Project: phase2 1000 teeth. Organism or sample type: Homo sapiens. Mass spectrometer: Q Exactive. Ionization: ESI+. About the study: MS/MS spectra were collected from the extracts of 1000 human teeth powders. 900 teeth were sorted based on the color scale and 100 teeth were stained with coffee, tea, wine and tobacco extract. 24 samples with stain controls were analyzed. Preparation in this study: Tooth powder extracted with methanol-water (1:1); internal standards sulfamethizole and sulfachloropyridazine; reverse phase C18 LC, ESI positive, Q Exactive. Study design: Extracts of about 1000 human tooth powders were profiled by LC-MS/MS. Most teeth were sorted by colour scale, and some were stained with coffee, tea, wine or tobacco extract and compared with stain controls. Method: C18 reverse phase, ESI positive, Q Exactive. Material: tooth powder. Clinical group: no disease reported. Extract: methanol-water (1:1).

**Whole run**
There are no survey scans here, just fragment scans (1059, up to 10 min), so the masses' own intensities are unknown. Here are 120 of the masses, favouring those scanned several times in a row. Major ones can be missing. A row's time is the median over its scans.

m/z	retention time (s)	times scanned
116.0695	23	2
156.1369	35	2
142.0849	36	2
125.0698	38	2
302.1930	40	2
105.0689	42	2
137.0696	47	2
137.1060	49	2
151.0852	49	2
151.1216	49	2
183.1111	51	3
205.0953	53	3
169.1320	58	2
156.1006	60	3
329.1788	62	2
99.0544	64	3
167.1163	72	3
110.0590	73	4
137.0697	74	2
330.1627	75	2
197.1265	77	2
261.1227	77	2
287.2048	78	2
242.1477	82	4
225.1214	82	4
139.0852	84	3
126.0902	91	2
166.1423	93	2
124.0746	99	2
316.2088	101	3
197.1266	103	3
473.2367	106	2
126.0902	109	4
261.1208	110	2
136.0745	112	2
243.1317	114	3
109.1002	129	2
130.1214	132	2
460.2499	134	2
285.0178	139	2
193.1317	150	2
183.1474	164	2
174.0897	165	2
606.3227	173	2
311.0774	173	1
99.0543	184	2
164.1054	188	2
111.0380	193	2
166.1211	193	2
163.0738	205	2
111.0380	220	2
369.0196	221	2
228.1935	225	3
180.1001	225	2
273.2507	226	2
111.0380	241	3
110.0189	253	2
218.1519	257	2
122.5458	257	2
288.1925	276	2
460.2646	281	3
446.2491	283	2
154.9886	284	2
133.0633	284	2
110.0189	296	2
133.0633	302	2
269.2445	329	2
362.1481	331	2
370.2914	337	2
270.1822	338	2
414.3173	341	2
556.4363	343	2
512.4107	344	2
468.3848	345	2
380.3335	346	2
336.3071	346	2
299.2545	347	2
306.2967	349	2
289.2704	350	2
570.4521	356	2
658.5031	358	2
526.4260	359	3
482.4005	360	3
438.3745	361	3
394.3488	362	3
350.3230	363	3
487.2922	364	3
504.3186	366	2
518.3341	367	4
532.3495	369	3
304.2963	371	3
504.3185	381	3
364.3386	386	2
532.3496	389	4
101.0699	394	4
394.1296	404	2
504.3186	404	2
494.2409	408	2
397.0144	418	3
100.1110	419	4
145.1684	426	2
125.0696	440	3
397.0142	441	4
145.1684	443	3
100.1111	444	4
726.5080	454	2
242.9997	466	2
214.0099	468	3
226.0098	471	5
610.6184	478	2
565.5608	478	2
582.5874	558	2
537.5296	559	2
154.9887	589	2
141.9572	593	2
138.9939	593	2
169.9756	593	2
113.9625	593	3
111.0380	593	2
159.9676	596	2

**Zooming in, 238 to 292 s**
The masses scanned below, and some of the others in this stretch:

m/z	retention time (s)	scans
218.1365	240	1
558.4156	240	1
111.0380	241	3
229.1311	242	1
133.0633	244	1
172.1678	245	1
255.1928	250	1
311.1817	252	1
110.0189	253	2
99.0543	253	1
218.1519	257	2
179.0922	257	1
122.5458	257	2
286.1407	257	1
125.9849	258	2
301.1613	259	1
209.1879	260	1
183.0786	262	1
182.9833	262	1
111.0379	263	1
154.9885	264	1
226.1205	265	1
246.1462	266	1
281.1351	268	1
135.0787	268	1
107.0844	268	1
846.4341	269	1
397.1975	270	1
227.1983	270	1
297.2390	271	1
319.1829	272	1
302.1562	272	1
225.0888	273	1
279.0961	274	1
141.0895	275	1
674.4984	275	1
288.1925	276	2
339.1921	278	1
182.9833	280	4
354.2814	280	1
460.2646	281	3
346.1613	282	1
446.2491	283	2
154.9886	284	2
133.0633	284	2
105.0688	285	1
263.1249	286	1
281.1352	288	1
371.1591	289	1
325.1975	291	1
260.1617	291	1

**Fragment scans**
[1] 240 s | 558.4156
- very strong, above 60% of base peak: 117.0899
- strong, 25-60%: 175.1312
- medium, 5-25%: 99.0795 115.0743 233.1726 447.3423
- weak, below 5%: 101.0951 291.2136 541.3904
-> Tentatively PPG (9), CC(O)COC(C)COC(C)COC(C)COC(C)COC(C)COC(C)COC(C)COC(C)CO (C27H56O10, [M+NH4]+). Estimated probability 0.67. Likely class: Organooxygen compounds.
Structure candidates for C27H56O10 [M+NH4]+, most likely first: PPG (9), CC(O)COC(C)COC(C)COC(C)COC(C)COC(C)COC(C)COC(C)COC(C)CO, p=0.67 | not listed, p=0.33
Peak formulas, by exact mass: 99.0795 = C6H11O+ | 101.0951 = C6H13O+ | 115.0743 = C6H11O2+ | 117.0899 = C6H13O2+ | 175.1312 = C9H19O3+ | 233.1726 = C12H25O4+ | 291.2136 = C15H31O5+ | 541.3904 = C27H57O10+ (NH3 lost)

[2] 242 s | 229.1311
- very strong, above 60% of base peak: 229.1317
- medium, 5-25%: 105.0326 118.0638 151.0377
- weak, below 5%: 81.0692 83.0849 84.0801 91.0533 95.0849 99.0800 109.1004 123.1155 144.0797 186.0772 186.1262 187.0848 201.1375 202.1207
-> Composition C14H17N2O+; not identified further. Estimated probability 0.95.
Peak formulas, by exact mass: 81.0692 = C6H9+ | 83.0849 = C6H11+ | 84.0801 = C5H10N+ | 91.0533 = C7H7+ | 95.0849 = C7H11+ | 99.0800 = C6H11O+ | 105.0326 = C7H5O+ | 109.1004 = C8H13+ | 118.0638 = C8H8N+ | 144.0797 = C10H10N+ (C4H7NO lost) | 186.1262 = C13H16N+ (HNCO lost) | 187.0848 = C11H11N2O+ (C3H6 lost) | 202.1207 = C13H16NO+ (HCN lost) | 229.1317 = precursor

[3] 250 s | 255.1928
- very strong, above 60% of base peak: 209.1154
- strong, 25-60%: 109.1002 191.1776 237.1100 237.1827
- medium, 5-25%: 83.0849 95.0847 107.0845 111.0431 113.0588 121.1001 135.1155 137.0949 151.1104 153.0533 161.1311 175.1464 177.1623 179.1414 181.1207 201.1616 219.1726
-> Composition C15H27O3+; not identified further. Estimated probability 1.00.
Peak formulas, by exact mass: 83.0849 = C6H11+ | 95.0847 = C7H11+ | 107.0845 = C8H11+ | 109.1002 = C8H13+ | 111.0431 = C6H7O2+ | 113.0588 = C6H9O2+ | 121.1001 = C9H13+ | 135.1155 = C10H15+ | 137.0949 = C9H13O+ | 151.1104 = C10H15O+ | 161.1311 = C12H17+ | 175.1464 = C13H19+ | 177.1623 = C13H21+ (C2H6O3 lost) | 179.1414 = C12H19O+ (C3H8O2 lost) | 181.1207 = C11H17O2+ (C4H10O lost) | 191.1776 = C14H23+ (CH2O2 + H2O lost) | 201.1616 = C15H21+ (3 H2O lost) | 219.1726 = C15H23O+ (2 H2O lost) | 237.1827 = C15H25O2+ (H2O lost)

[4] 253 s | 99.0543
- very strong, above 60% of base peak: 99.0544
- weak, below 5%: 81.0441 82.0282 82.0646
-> C4H7N2O+; most likely C4H6N2O as [M+H]+. No structure assigned. Estimated probability 0.85.
Peak formulas, by exact mass: 81.0441 = C4H5N2+ (H2O lost) | 82.0282 = C4H4NO+ (NH3 lost) | 99.0544 = precursor

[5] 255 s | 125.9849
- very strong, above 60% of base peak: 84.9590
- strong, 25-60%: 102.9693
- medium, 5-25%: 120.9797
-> Probably not a sample metabolite as such: calcium adduct ion, CaC3H4NO2+. Estimated probability 0.65.

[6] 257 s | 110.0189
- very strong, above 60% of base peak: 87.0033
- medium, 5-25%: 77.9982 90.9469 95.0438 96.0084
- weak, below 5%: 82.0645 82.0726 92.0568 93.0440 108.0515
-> Likely inorganic or metal-containing ion. Estimated probability 0.92.

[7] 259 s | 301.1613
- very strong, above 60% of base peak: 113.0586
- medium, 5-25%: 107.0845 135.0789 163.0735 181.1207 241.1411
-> Ion formula probably C15H25O6+. Estimated probability 0.68.
Peak formulas, by exact mass: 107.0845 = C8H11+ | 113.0586 = C6H9O2+ | 135.0789 = C9H11O+ | 163.0735 = C10H11O2+ | 181.1207 = C11H17O2+ | 241.1411 = C13H21O4+ (C2H4O2 lost)

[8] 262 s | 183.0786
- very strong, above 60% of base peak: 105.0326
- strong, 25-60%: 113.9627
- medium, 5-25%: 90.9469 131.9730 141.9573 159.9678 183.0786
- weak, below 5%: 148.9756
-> [M+H]+ of C13H10O, probably Benzophenone, O=C(c1ccccc1)c1ccccc1. Estimated probability 0.80. Likely class: Benzene and substituted derivatives.
Structure candidates for C13H10O [M+H]+, most likely first: Benzophenone, O=C(c1ccccc1)c1ccccc1, p=0.80 | not listed, p=0.20
Peak formulas, by exact mass: 105.0326 = C7H5O+ benzoyl | 183.0786 = precursor

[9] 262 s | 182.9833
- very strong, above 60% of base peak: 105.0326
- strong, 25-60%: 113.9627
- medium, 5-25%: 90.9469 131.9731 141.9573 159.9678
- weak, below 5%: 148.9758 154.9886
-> Likely inorganic or metal-containing ion. Estimated probability 0.80.

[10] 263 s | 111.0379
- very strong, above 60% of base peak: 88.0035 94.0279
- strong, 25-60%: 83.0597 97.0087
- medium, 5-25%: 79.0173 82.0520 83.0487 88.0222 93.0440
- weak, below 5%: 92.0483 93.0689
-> No confident formula. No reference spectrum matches.

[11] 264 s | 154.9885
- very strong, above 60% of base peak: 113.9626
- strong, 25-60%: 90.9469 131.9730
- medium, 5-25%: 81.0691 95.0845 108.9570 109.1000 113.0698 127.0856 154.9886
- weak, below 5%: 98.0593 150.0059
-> Likely inorganic or metal-containing ion. Estimated probability 0.80.

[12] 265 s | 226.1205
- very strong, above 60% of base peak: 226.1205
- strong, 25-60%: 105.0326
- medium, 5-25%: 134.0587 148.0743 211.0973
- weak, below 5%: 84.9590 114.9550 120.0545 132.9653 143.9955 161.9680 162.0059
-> [M+H]+ of C15H15NO, probably [4-(dimethylamino)phenyl]-phenylmethanone, CN(C)c1ccc(C(=O)c2ccccc2)cc1. Estimated probability 0.71. Likely class: Benzene and substituted derivatives.
Structure candidates for C15H15NO [M+H]+, most likely first: [4-(dimethylamino)phenyl]-phenylmethanone, CN(C)c1ccc(C(=O)c2ccccc2)cc1, p=0.71 | not listed, p=0.29
Peak formulas, by exact mass: 105.0326 = C7H5O+ benzoyl | 134.0587 = C8H8NO+ (C7H8 lost) | 148.0743 = C9H10NO+ from *C(=O)c1ccc(N(C)C)cc1 | 211.0973 = C14H13NO+• | 226.1205 = precursor

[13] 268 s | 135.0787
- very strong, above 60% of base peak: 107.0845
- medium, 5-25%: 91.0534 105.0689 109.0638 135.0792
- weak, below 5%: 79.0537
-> C9H11O+; most likely C9H10O as [M+H]+. No structure assigned. Estimated probability 0.88. Likely class: Benzene and substituted derivatives.
Structure candidates for C9H10O [M+H]+, most likely first: 3,4-Dimethylbenzaldehyde, Cc1ccc(C=O)cc1C, p=0.15 | 2,4-Dimethylbenzaldehyde, Cc1ccc(C=O)c(C)c1, p=0.07 | 3,5-Dimethylbenzaldehyde, Cc1cc(C)cc(C=O)c1, p=0.04 | not listed, p=0.74
Peak formulas, by exact mass: 91.0534 = C7H7+ (C2H4O lost) | 105.0689 = C8H9+ (CH2O lost) | 107.0845 = C8H11+ (CO lost) | 109.0638 = C7H9O+ (C2H2 lost) | 135.0792 = precursor

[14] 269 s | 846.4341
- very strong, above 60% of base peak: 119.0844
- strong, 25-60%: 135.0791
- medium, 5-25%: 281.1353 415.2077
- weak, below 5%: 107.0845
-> [2M+NH4]+ of C24H30O6; a weak lead is Dimethyldibenzylidene sorbitol, Cc1ccc(C2OC3COC(c4ccc(C)c(C)c4)OC3C(C(O)CO)O2)cc1C or something close to it. This ion alone may not settle the call. Estimated probability 0.51.
Peak formulas, by exact mass: 107.0845 = C8H11+ | 119.0844 = C9H11+ | 135.0791 = C9H11O+ | 281.1353 = C15H21O5+ | 415.2077 = C24H31O6+

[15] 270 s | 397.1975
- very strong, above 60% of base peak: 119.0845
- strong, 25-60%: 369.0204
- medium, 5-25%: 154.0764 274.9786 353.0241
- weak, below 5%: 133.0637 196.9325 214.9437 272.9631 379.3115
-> Comes out with scan 14, and the two masses fit one molecule, C24H30O6, as [2M+NH4]+ there and [M+H-H2O]+ here. That would make the ion C24H29O5+.
Structure candidates for C24H30O6 [M+H-H2O]+, most likely first: Dimethyldibenzylidene sorbitol, Cc1ccc(C2OC3COC(c4ccc(C)c(C)c4)OC3C(C(O)CO)O2)cc1C, p=0.17 | Cc1ccc(C)c(C2OC3COC(c4cc(C)ccc4C)OC3C(C(O)CO)O2)c1, p=0.06 | not listed, p=0.77
Peak formulas, by exact mass: 119.0845 = C9H11+ | 154.0764 = C12H10+•

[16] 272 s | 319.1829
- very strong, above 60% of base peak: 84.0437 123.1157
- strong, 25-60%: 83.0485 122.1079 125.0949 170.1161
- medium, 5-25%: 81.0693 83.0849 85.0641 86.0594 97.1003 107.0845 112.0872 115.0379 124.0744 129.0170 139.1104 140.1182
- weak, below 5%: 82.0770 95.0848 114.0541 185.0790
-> C14H27N2O6+; most likely C14H23NO6 as [M+NH4]+. No structure assigned. This ion alone may not settle the call. Estimated probability 0.84.
Peak formulas, by exact mass: 81.0693 = C6H9+ | 83.0485 = C5H7O+ | 83.0849 = C6H11+ | 84.0437 = C4H6NO+ | 85.0641 = C5H9O+ | 86.0594 = C4H8NO+ | 97.1003 = C7H13+ | 107.0845 = C8H11+ | 115.0379 = C5H7O3+ | 123.1157 = C9H15+ | 124.0744 = C7H10NO+ | 125.0949 = C8H13O+ | 129.0170 = C5H5O4+ | 139.1104 = C9H15O+ | 170.1161 = C9H16NO2+ | 185.0790 = C9H13O4+

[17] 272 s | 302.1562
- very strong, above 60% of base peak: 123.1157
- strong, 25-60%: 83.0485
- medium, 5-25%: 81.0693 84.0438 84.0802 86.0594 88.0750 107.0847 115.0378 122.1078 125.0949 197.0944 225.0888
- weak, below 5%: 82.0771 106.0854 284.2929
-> Comes out with scan 16, and together they fit one molecule, C14H23NO6, as [M+NH4]+ there and [M+H]+ here. That would make the ion C14H24NO6+.
Peak formulas, by exact mass: 81.0693 = C6H9+ | 83.0485 = C5H7O+ | 84.0438 = C4H6NO+ | 84.0802 = C5H10N+ | 86.0594 = C4H8NO+ | 88.0750 = C4H10NO+ | 106.0854 = C4H12NO2+ | 107.0847 = C8H11+ | 115.0378 = C5H7O3+ | 123.1157 = C9H15+ | 125.0949 = C8H13O+

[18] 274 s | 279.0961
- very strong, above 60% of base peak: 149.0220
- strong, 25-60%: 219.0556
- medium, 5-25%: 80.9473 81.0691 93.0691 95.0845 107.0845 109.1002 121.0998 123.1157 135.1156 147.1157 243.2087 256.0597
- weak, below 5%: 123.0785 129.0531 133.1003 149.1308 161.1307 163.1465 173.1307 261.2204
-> Fragments with one fitting formula: 135.1156 C10H15+, 123.1157 C9H15+, 121.0998 C9H13+, 109.1002 C8H13+, 107.0845 C8H11+, 95.0845 C7H11+, 93.0691 C7H9+, 81.0691 C6H9+. No confident formula. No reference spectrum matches.

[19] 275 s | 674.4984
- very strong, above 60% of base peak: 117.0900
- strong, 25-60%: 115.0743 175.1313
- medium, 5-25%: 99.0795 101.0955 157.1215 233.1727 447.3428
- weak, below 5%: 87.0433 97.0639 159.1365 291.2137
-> [M+NH4]+ of C33H68O12, probably PPG (11), CC(O)COC(C)COC(C)COC(C)COC(C)COC(C)COC(C)COC(C)COC(C)COC(C)COC(C)CO. Estimated probability 0.71. Likely class: Organooxygen compounds.
Structure candidates for C33H68O12 [M+NH4]+, most likely first: PPG (11), CC(O)COC(C)COC(C)COC(C)COC(C)COC(C)COC(C)COC(C)COC(C)COC(C)COC(C)CO, p=0.71 | not listed, p=0.29
Peak formulas, by exact mass: 99.0795 = C6H11O+ | 101.0955 = C6H13O+ | 115.0743 = C6H11O2+ | 117.0900 = C6H13O2+ | 157.1215 = C9H17O2+ | 159.1365 = C9H19O2+ | 175.1313 = C9H19O3+ | 233.1727 = C12H25O4+

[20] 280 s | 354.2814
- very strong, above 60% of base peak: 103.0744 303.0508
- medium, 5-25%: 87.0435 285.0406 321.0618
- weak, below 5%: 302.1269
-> Fragments with one fitting formula: 103.0744 C5H11O2+, 87.0435 C4H7O2+. No confident formula. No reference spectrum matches.

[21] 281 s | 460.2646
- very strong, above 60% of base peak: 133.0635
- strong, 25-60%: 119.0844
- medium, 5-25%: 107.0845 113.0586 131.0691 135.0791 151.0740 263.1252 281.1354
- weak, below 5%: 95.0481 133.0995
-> Ion formula probably C26H38NO6+. Estimated probability 0.84.
Peak formulas, by exact mass: 95.0481 = C6H7O+ | 107.0845 = C8H11+ | 113.0586 = C6H9O2+ | 119.0844 = C9H11+ | 131.0691 = C6H11O3+ | 133.0635 = C9H9O+ | 135.0791 = C9H11O+ | 151.0740 = C9H11O2+ | 263.1252 = C15H19O4+ | 281.1354 = C15H21O5+

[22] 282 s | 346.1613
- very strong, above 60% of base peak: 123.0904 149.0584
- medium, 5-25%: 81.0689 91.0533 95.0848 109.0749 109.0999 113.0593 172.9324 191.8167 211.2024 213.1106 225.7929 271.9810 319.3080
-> Ion formula probably C19H24NO5+. Estimated probability 0.79.
Peak formulas, by exact mass: 81.0689 = C6H9+ | 91.0533 = C7H7+ | 95.0848 = C7H11+ | 109.0999 = C8H13+ | 113.0593 = C6H9O2+ | 149.0584 = C9H9O2+ | 213.1106 = C11H17O4+

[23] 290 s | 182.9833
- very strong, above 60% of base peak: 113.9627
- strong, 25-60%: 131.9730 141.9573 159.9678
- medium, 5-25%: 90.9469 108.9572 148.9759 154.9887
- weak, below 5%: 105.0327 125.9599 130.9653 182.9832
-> Likely inorganic or metal-containing ion. Estimated probability 0.80.

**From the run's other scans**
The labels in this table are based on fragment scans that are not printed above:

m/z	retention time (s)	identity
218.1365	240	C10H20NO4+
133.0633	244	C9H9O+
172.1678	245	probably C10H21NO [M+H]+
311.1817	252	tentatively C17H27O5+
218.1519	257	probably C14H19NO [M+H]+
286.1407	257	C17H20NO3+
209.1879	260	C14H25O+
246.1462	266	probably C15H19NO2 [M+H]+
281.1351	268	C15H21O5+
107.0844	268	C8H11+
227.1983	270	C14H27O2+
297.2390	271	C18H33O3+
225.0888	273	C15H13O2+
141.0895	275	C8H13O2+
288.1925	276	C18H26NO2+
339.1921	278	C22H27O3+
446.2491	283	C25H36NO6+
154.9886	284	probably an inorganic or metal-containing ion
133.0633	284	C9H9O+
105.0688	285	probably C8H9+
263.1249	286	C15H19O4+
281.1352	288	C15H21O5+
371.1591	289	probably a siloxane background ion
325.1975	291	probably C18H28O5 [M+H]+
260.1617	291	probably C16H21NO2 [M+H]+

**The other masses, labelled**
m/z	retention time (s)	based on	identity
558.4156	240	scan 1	tentatively PPG (9), C27H56O10 [M+NH4]+, usually a lab contaminant
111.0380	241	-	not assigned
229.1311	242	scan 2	C14H17N2O+
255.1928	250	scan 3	C15H27O3+
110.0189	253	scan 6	probably an inorganic or metal-containing ion
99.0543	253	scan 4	probably C4H6N2O [M+H]+
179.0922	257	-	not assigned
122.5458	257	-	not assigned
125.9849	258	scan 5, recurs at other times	probably a calcium adduct ion (perhaps background, or a peak's tail)
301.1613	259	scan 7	tentatively C15H25O6+
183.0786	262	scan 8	likely Benzophenone, C13H10O [M+H]+, usually a lab contaminant
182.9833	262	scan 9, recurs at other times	probably an inorganic or metal-containing ion (perhaps background, or a peak's tail)
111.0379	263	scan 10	not assigned
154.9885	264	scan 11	probably an inorganic or metal-containing ion
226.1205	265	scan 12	likely [4-(dimethylamino)phenyl]-phenylmethanone, C15H15NO [M+H]+, usually a lab contaminant
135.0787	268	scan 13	probably C9H10O [M+H]+
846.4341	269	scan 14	tentatively Dimethyldibenzylidene sorbitol or an isomer, C24H30O6 [2M+NH4]+
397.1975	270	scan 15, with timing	probably [M+H-H2O]+ of the molecule that gives 846.4341 (tentatively Dimethyldibenzylidene sorbitol or an isomer)
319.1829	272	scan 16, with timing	probably [M+NH4]+ of the molecule that gives 302.1562 (C14H23NO6)
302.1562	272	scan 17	probably C14H23NO6 [M+H]+
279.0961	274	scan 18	not assigned
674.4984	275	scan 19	likely PPG (11), C33H68O12 [M+NH4]+, usually a lab contaminant
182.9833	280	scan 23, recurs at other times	probably an inorganic or metal-containing ion (perhaps background, or a peak's tail)
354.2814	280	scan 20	not assigned
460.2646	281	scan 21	tentatively C26H38NO6+
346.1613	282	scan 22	tentatively C19H24NO5+

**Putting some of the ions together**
- At 269 s, 2 masses probably come from one molecule, tentatively Dimethyldibenzylidene sorbitol or an isomer (C24H30O6): 846.4341 [2M+NH4]+ and 397.1975 [M+H-H2O]+.
- At 272 s, 2 masses probably come from one molecule, C14H23NO6: 302.1562 [M+H]+ and 319.1829 [M+NH4]+.